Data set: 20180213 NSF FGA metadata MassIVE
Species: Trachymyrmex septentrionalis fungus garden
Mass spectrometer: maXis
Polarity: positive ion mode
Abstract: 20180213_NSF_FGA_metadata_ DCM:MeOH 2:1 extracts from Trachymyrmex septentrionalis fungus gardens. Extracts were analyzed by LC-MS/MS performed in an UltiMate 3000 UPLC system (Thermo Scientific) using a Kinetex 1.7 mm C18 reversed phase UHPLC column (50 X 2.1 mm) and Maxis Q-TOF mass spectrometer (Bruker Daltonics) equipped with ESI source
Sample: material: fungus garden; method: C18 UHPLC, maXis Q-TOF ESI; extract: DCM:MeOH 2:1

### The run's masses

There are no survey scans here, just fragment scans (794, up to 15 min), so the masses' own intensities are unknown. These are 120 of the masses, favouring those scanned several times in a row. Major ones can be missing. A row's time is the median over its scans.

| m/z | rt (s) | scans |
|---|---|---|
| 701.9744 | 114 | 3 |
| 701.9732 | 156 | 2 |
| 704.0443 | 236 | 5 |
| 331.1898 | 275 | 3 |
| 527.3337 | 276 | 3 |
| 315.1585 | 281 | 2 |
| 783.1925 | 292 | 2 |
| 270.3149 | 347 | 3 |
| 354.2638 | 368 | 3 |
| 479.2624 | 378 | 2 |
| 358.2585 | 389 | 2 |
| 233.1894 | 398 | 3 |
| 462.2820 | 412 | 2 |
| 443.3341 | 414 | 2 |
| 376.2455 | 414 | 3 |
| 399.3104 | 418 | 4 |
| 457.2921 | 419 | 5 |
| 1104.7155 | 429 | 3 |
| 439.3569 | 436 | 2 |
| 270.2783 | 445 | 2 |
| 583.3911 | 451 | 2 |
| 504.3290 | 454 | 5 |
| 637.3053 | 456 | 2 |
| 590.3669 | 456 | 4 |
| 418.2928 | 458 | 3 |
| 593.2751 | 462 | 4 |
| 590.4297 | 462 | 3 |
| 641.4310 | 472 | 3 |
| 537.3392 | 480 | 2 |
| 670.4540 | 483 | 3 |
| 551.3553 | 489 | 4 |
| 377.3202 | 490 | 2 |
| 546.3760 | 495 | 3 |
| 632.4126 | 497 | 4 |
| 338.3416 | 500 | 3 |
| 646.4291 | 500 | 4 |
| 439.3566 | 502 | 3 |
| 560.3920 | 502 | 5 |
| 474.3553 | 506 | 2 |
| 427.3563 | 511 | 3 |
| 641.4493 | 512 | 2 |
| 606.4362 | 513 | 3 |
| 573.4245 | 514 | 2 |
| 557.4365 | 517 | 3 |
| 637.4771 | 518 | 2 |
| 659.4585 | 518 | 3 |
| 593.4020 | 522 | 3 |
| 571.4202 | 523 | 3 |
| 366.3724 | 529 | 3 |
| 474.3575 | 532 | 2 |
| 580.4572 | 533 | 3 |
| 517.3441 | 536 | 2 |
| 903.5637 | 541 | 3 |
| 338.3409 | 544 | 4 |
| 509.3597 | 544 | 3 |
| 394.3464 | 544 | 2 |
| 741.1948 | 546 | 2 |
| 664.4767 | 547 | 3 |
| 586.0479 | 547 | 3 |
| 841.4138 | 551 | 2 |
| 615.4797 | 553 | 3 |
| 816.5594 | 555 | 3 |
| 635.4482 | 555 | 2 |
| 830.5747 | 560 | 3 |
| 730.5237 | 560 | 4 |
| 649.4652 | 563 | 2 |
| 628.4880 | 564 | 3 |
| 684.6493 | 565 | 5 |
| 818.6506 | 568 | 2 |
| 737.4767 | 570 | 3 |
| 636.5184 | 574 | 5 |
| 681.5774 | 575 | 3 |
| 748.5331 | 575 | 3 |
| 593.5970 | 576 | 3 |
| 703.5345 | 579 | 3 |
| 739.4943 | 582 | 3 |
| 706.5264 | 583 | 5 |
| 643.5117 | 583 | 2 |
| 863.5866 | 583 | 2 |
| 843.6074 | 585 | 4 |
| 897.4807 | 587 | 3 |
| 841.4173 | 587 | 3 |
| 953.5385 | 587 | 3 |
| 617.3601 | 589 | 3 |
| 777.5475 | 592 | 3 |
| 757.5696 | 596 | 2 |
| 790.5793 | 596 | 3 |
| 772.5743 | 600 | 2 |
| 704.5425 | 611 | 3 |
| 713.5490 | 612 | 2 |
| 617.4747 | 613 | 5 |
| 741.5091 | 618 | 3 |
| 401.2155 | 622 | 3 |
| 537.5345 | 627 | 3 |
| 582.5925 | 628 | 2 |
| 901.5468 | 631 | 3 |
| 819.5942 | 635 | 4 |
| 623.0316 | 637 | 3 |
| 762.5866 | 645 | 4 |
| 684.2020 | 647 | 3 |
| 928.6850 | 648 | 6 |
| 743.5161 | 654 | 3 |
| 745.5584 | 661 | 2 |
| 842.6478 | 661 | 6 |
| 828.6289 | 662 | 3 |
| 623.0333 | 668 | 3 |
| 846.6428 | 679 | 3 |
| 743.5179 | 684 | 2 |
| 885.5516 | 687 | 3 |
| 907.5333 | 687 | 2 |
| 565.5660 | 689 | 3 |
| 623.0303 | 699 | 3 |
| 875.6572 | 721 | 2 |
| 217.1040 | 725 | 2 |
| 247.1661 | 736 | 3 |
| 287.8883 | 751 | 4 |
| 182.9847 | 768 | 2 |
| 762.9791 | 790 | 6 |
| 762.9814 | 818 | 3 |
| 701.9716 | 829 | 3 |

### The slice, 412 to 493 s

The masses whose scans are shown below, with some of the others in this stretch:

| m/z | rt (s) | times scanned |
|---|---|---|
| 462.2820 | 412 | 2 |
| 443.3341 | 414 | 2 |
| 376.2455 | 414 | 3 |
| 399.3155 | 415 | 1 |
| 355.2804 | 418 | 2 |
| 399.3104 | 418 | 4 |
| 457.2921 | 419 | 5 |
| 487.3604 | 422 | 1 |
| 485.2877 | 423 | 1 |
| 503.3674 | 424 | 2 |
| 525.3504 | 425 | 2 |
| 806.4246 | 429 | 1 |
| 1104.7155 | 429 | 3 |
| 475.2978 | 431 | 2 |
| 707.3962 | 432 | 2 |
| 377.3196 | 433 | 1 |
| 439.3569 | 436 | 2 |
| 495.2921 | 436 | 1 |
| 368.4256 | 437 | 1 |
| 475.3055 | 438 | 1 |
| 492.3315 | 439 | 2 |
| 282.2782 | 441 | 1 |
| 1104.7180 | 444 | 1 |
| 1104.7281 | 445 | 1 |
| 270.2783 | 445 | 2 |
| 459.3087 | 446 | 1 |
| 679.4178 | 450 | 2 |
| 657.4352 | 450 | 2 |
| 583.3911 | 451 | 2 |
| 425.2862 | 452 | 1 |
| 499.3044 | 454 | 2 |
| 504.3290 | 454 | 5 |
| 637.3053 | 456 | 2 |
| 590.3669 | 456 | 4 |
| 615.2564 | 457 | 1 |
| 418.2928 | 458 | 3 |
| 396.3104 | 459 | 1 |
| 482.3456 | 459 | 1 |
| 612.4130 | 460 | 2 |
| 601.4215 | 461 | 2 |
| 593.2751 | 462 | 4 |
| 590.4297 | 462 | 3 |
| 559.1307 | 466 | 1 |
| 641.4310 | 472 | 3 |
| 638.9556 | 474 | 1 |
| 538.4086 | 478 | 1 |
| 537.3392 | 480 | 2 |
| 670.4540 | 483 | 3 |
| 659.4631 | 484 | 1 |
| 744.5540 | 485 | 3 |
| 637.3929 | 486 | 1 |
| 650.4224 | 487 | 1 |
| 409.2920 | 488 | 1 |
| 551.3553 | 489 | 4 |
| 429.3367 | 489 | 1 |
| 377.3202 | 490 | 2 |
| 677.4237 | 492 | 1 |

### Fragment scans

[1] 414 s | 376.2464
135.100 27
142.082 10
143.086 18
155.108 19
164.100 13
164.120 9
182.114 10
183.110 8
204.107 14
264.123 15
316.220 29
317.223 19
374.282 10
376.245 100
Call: Tentative composition C22H34NO4+. A better scan would help confirm this.

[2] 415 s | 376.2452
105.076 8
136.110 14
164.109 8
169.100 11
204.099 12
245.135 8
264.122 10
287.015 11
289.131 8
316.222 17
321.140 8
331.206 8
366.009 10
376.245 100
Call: Tentative composition C22H34NO4+. A better scan would help confirm this.

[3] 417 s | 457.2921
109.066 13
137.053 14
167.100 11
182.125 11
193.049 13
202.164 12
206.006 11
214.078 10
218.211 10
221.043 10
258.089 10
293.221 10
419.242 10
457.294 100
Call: Tentative composition C28H41O5+. A better scan would help confirm this.

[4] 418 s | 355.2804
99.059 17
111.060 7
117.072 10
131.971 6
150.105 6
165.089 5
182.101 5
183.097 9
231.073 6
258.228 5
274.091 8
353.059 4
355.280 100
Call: Tentative composition C21H39O4+. A better scan would help confirm this.

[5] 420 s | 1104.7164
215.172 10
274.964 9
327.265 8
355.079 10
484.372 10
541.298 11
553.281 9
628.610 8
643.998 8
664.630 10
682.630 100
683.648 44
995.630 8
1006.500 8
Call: C54H107NO19P+; most likely C54H106NO19P as [M+H]+. No structure assigned. (p = 0.75).
Structure candidates for C54H106NO19P [M+H]+, most likely first:
MIPC-D (C24), CCCCCCCCCCCCCCCCCCCCCC(O)C(O)C(=O)NC(COP(=O)(O)OC1C(O)C(O)C(O)C(O)C1OC1OC(CO)C(O)C(O)C1O)C(O)C(O)CCCCCCCCCCCCCC 0.37
other 0.63
Peak assignments:
995.630 = C47H96O19P+ loss of C7H11N
327.265 = C23H35O+

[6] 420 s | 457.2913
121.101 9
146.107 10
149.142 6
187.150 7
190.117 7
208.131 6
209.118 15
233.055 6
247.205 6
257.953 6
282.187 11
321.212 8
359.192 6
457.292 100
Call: Tentative composition C28H41O5+. A better scan would help confirm this.

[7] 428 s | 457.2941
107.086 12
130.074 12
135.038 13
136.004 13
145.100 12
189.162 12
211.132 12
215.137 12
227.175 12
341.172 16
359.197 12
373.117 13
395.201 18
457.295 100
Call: Tentative composition C28H41O5+.

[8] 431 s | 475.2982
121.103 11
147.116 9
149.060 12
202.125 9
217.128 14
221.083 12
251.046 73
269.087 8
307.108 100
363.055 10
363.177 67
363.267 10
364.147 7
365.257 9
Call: Tentative composition C28H44O4P+. A better scan would help confirm this. (p = 0.82).
Structure candidates for C28H43O4P [M+H]+, most likely first:
CC(C)(C)CC(C)(C)c1ccc(OP(=O)(O)Oc2ccc(C(C)(C)CC(C)(C)C)cc2)cc1 0.21
bis(4-tert-butylphenyl) 2-ethylhexyl phosphate, CCCCC(CC)COP(=O)(Oc1ccc(C(C)(C)C)cc1)Oc1ccc(C(C)(C)C)cc1 0.12
bis(2,4-ditert-butylphenyl) hydrogen phosphate, CC(C)(C)c1ccc(OP(=O)(O)Oc2ccc(C(C)(C)C)cc2C(C)(C)C)c(C(C)(C)C)c1 0.06
bis(4-octylphenyl) hydrogen phosphate, CCCCCCCCc1ccc(OP(=O)(O)Oc2ccc(CCCCCCCC)cc2)cc1 0.06
other 0.55
Peak assignments:
307.108 = C16H20O4P+ loss of C12H24
251.046 = C12H12O4P+
147.116 = C11H15+

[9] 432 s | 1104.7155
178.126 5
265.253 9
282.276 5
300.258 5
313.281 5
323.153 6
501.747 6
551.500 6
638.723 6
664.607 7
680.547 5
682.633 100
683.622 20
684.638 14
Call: Tentative composition C54H107NO19P+. (p = 0.58).
Structure candidates for C54H106NO19P [M+H]+, most likely first:
MIPC-D (C24), CCCCCCCCCCCCCCCCCCCCCC(O)C(O)C(=O)NC(COP(=O)(O)OC1C(O)C(O)C(O)C(O)C1OC1OC(CO)C(O)C(O)C1O)C(O)C(O)CCCCCCCCCCCCCC 0.29
other 0.71
Peak assignments:
683.622 = C42H83O6+
682.633 = C42H84NO5+
680.547 = C40H74NO7+
265.253 = C18H33O+

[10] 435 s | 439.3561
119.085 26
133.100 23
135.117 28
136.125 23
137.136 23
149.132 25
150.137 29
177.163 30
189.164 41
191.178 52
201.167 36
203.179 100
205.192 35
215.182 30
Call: Ion formula C30H47O2+; adduct and structure open. (p = 1.00). Class: Prenol lipids.
Peak assignments:
203.179 = C15H23+
191.178 = C14H23+
189.164 = C14H21+
177.163 = C13H21+
149.132 = C11H17+
135.117 = C10H15+
133.100 = C10H13+
119.085 = C9H11+

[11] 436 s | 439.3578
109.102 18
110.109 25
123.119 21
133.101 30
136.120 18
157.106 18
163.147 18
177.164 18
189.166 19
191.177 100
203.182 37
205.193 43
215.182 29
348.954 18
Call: Ion formula C30H47O2+; adduct and structure open. Some main peaks are unassigned, so the spectrum may be mixed.

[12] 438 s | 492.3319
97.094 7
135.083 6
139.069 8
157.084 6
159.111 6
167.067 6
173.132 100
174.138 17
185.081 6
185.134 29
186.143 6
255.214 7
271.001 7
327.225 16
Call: Tentative composition C28H46NO6+. A better scan would help confirm this. (p = 0.85).
Peak assignments:
185.081 = C9H13O4+
173.132 = C13H17+

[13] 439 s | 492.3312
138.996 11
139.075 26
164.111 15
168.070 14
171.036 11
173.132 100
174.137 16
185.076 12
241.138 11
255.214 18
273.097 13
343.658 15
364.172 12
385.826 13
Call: Tentative composition C28H46NO6+. (p = 0.87).
Peak assignments:
364.172 = C19H26NO6+ loss of C9H20
173.132 = C13H17+
139.075 = C8H11O2+

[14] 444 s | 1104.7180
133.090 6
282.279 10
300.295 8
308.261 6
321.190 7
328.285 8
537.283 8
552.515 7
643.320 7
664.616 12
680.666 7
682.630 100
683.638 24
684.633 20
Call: C54H107NO19P+; most likely C54H106NO19P as [M+H]+. No structure assigned. A better scan would help confirm this. (p = 0.70).
Structure candidates for C54H106NO19P [M+H]+, most likely first:
MIPC-D (C24), CCCCCCCCCCCCCCCCCCCCCC(O)C(O)C(=O)NC(COP(=O)(O)OC1C(O)C(O)C(O)C(O)C1OC1OC(CO)C(O)C(O)C1O)C(O)C(O)CCCCCCCCCCCCCC 0.24
other 0.76
Peak assignments:
643.320 = C28H51O16+
328.285 = C19H38NO3+
321.190 = C15H29O7+
282.279 = C18H36NO+

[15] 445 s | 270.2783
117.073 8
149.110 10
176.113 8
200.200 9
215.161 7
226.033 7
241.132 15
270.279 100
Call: Tentative composition C17H36NO+.

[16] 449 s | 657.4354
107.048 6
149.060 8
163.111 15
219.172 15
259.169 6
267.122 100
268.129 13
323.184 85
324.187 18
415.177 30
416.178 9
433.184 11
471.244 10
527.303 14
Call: [M+H]+ of C39H60O8; best candidate, uncertain: CC(C)(C)c1cc(CCC(=O)OCC(CO)(CO)COC(=O)CCc2cc(C(C)(C)C)c(O)c(C(C)(C)C)c2)cc(C(C)(C)C)c1O. (p = 0.64).
Structure candidates for C39H60O8 [M+H]+, most likely first:
CC(C)(C)c1cc(CCC(=O)OCC(CO)(CO)COC(=O)CCc2cc(C(C)(C)C)c(O)c(C(C)(C)C)c2)cc(C(C)(C)C)c1O 0.64
CC(C)(C)c1cc(CCC(=O)OCC(C)(COC(=O)CCc2cc(C(C)(C)C)c(O)c(C(C)(C)C)c2)C(O)O)cc(C(C)(C)C)c1O 0.07
other 0.29
Peak assignments:
527.303 = C31H43O7+ loss of C8H18O
433.184 = C23H29O8+
415.177 = C23H27O7+
323.184 = C18H27O5+
267.122 = C14H19O5+
259.169 = C17H23O2+
219.172 = C15H23O+
163.111 = C11H15O+
149.060 = C9H9O2+
107.048 = C7H7O+

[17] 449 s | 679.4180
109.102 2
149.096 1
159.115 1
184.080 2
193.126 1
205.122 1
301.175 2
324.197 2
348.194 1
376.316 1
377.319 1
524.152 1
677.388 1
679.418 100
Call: Appears at about the same time as scan 16, and the two masses fit one molecule, C39H60O8, as [M+H]+ there and [M+Na]+ here. [M+Na]+ of C39H60O8; best candidate, uncertain: CC(C)(C)c1cc(CCC(=O)OCC(CO)(CO)COC(=O)CCc2cc(C(C)(C)C)c(O)c(C(C)(C)C)c2)cc(C(C)(C)C)c1O. (p = 0.59). Class: Benzene and substituted derivatives. Another ion of the same compound would help confirm this.
Peak assignments:
679.418 = C39H60NaO8+ (precursor)
301.175 = C17H26NaO3+
205.122 = C13H17O2+
149.096 = C10H13O+
109.102 = C8H13+

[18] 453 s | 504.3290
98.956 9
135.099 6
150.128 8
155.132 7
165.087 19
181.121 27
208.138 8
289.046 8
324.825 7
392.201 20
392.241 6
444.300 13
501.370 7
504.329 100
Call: By mass alone: 150.128 C10H16N+.

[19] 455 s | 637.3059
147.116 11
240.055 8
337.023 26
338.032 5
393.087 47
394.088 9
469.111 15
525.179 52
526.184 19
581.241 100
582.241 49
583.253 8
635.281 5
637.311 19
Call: Tentative composition C33H51O8P2+. (p = 0.58).
Structure candidates for C33H50O8P2 [M+H]+, most likely first:
CC(C)(C)c1ccc(OP2(=O)OCC3(CO2)COP(=O)(Oc2ccc(C(C)(C)C)cc2C(C)(C)C)OC3)c(C(C)(C)C)c1 0.47
other 0.53
Peak assignments:
637.311 = C33H51O8P2+ (precursor)
583.253 = C29H45O8P2+ loss of C4H6
581.241 = C29H43O8P2+ loss of C4H8
525.179 = C25H35O8P2+ loss of C8H16
393.087 = C15H23O8P2+
147.116 = C11H15+

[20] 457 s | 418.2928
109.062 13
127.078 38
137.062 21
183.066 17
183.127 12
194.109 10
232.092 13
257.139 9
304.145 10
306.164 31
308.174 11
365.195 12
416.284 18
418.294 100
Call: Tentative composition C23H41NNaO4+. Another ion of the same compound would help confirm this.

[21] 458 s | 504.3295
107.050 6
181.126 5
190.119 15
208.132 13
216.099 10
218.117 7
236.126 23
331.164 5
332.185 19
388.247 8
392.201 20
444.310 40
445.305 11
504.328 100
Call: Losses from the precursor: C2H4O2 to 444.310.

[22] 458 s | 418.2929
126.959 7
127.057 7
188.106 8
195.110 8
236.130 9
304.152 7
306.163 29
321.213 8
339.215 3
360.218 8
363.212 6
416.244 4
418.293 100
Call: Tentative composition C23H41NNaO4+. Another ion of the same compound would help confirm this.

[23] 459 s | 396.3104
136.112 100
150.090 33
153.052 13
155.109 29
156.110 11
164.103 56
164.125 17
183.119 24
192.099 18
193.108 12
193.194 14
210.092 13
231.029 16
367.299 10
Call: Tentative composition C23H42NO4+. (p = 0.81).
Peak assignments:
193.194 = C14H25+
150.090 = C9H12NO+
136.112 = C9H14N+

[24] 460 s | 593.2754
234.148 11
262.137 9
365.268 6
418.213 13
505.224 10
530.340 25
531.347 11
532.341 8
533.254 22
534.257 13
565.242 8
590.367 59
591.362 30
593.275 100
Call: Losses from the precursor: C2H4 to 565.242, C2H4O2 to 533.254.

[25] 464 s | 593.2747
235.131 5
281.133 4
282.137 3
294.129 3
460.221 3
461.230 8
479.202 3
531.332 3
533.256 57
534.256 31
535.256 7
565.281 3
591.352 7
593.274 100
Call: Tentative composition C35H37N4O5+. (p = 0.60).
Peak assignments:
593.274 = C35H37N4O5+ (precursor)
565.281 = C34H37N4O4+ loss of CO
535.256 = C34H35N2O4+ loss of CH2N2O
533.256 = C33H33N4O3+ loss of C2H4O2
460.221 = C27H30N3O4+ loss of C8H7NO
294.129 = C22H16N+
281.133 = C22H17+

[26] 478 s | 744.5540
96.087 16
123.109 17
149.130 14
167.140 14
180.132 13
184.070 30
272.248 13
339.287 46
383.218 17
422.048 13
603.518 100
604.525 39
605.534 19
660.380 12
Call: C41H79NO8P+; most likely C41H75O8P as [M+NH4]+. No structure assigned.

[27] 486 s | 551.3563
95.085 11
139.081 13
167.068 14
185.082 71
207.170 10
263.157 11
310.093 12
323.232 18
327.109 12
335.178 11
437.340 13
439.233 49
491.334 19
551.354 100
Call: Tentative composition C29H52NaO8+. A better scan would help confirm this.

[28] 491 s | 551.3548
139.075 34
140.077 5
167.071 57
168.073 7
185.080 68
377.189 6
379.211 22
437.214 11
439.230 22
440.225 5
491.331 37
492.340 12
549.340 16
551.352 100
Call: C29H52NaO8+; most likely C29H52O8 as [M+Na]+. No structure assigned. (p = 0.82).
Peak assignments:
551.352 = C29H52NaO8+ (precursor)
491.331 = C27H48NaO6+ loss of C2H4O2
439.230 = C21H36NaO8+ loss of C8H16
437.214 = C21H34NaO8+ loss of C8H18
379.211 = C19H32NaO6+ loss of C10H20O2
185.080 = C9H13O4+
167.071 = C9H11O3+
139.075 = C8H11O2+

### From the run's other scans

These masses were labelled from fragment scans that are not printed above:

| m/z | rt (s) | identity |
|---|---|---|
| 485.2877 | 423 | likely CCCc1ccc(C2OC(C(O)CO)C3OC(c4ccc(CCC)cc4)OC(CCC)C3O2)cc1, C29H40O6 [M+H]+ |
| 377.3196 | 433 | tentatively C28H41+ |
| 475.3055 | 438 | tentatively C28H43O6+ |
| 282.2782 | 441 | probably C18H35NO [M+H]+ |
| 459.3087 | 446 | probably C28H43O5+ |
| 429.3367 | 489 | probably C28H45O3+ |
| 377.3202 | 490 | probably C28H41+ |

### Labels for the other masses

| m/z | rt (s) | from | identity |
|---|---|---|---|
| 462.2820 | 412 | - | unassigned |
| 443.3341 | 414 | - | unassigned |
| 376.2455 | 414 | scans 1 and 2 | tentatively C22H34NO4+ |
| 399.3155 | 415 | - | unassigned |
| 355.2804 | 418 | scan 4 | tentatively C21H39O4+ |
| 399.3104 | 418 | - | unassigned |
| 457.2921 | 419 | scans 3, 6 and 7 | tentatively C28H41O5+ |
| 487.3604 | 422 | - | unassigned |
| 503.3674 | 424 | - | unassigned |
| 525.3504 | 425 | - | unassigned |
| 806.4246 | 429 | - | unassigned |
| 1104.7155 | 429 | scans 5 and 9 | probably C54H106NO19P [M+H]+ |
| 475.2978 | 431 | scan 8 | tentatively C28H44O4P+ |
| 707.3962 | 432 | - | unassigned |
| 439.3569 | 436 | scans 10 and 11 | C30H47O2+ |
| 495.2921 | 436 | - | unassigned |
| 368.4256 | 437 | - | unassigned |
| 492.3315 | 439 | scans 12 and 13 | tentatively C28H46NO6+ |
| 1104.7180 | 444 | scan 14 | probably C54H106NO19P [M+H]+ |
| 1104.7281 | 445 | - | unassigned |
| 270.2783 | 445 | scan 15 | tentatively C17H36NO+ |
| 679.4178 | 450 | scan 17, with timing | probably [M+Na]+ of the molecule that gives 657.4352 (C39H60O8), usually a lab contaminant |
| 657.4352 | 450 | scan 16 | tentatively CC(C)(C)c1cc(CCC(=O)OCC(CO)(CO)COC(=O)CCc2cc(C(C)(C)C)c(O)c(C(C)(C)C)c2)cc(C(C)(C)C)c1O, C39H60O8 [M+H]+, usually a lab contaminant |
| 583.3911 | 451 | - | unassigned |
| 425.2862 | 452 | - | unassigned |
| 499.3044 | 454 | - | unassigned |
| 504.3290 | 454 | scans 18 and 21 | unassigned |
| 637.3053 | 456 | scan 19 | tentatively C33H51O8P2+ |
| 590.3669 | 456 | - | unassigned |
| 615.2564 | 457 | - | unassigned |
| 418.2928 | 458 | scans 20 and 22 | tentatively C23H41NNaO4+ |
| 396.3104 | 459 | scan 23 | tentatively C23H42NO4+ |
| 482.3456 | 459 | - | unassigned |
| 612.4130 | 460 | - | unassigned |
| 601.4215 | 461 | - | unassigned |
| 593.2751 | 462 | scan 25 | tentatively C35H37N4O5+ |
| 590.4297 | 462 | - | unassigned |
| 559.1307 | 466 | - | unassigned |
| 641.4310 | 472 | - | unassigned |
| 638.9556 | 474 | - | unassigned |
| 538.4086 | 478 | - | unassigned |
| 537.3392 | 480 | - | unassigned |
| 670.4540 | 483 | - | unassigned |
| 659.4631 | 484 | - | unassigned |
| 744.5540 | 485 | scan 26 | probably C41H75O8P [M+NH4]+ |
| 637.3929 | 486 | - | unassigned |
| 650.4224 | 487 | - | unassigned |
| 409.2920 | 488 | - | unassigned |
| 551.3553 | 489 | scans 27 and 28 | probably C29H52O8 [M+Na]+ |
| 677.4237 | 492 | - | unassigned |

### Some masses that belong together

- At 450 s, 2 masses probably come from one molecule, tentatively CC(C)(C)c1cc(CCC(=O)OCC(CO)(CO)COC(=O)CCc2cc(C(C)(C)C)c(O)c(C(C)(C)C)c2)cc(C(C)(C)C)c1O (C39H60O8), usually a lab contaminant: 657.4352 [M+H]+ and 679.4178 [M+Na]+.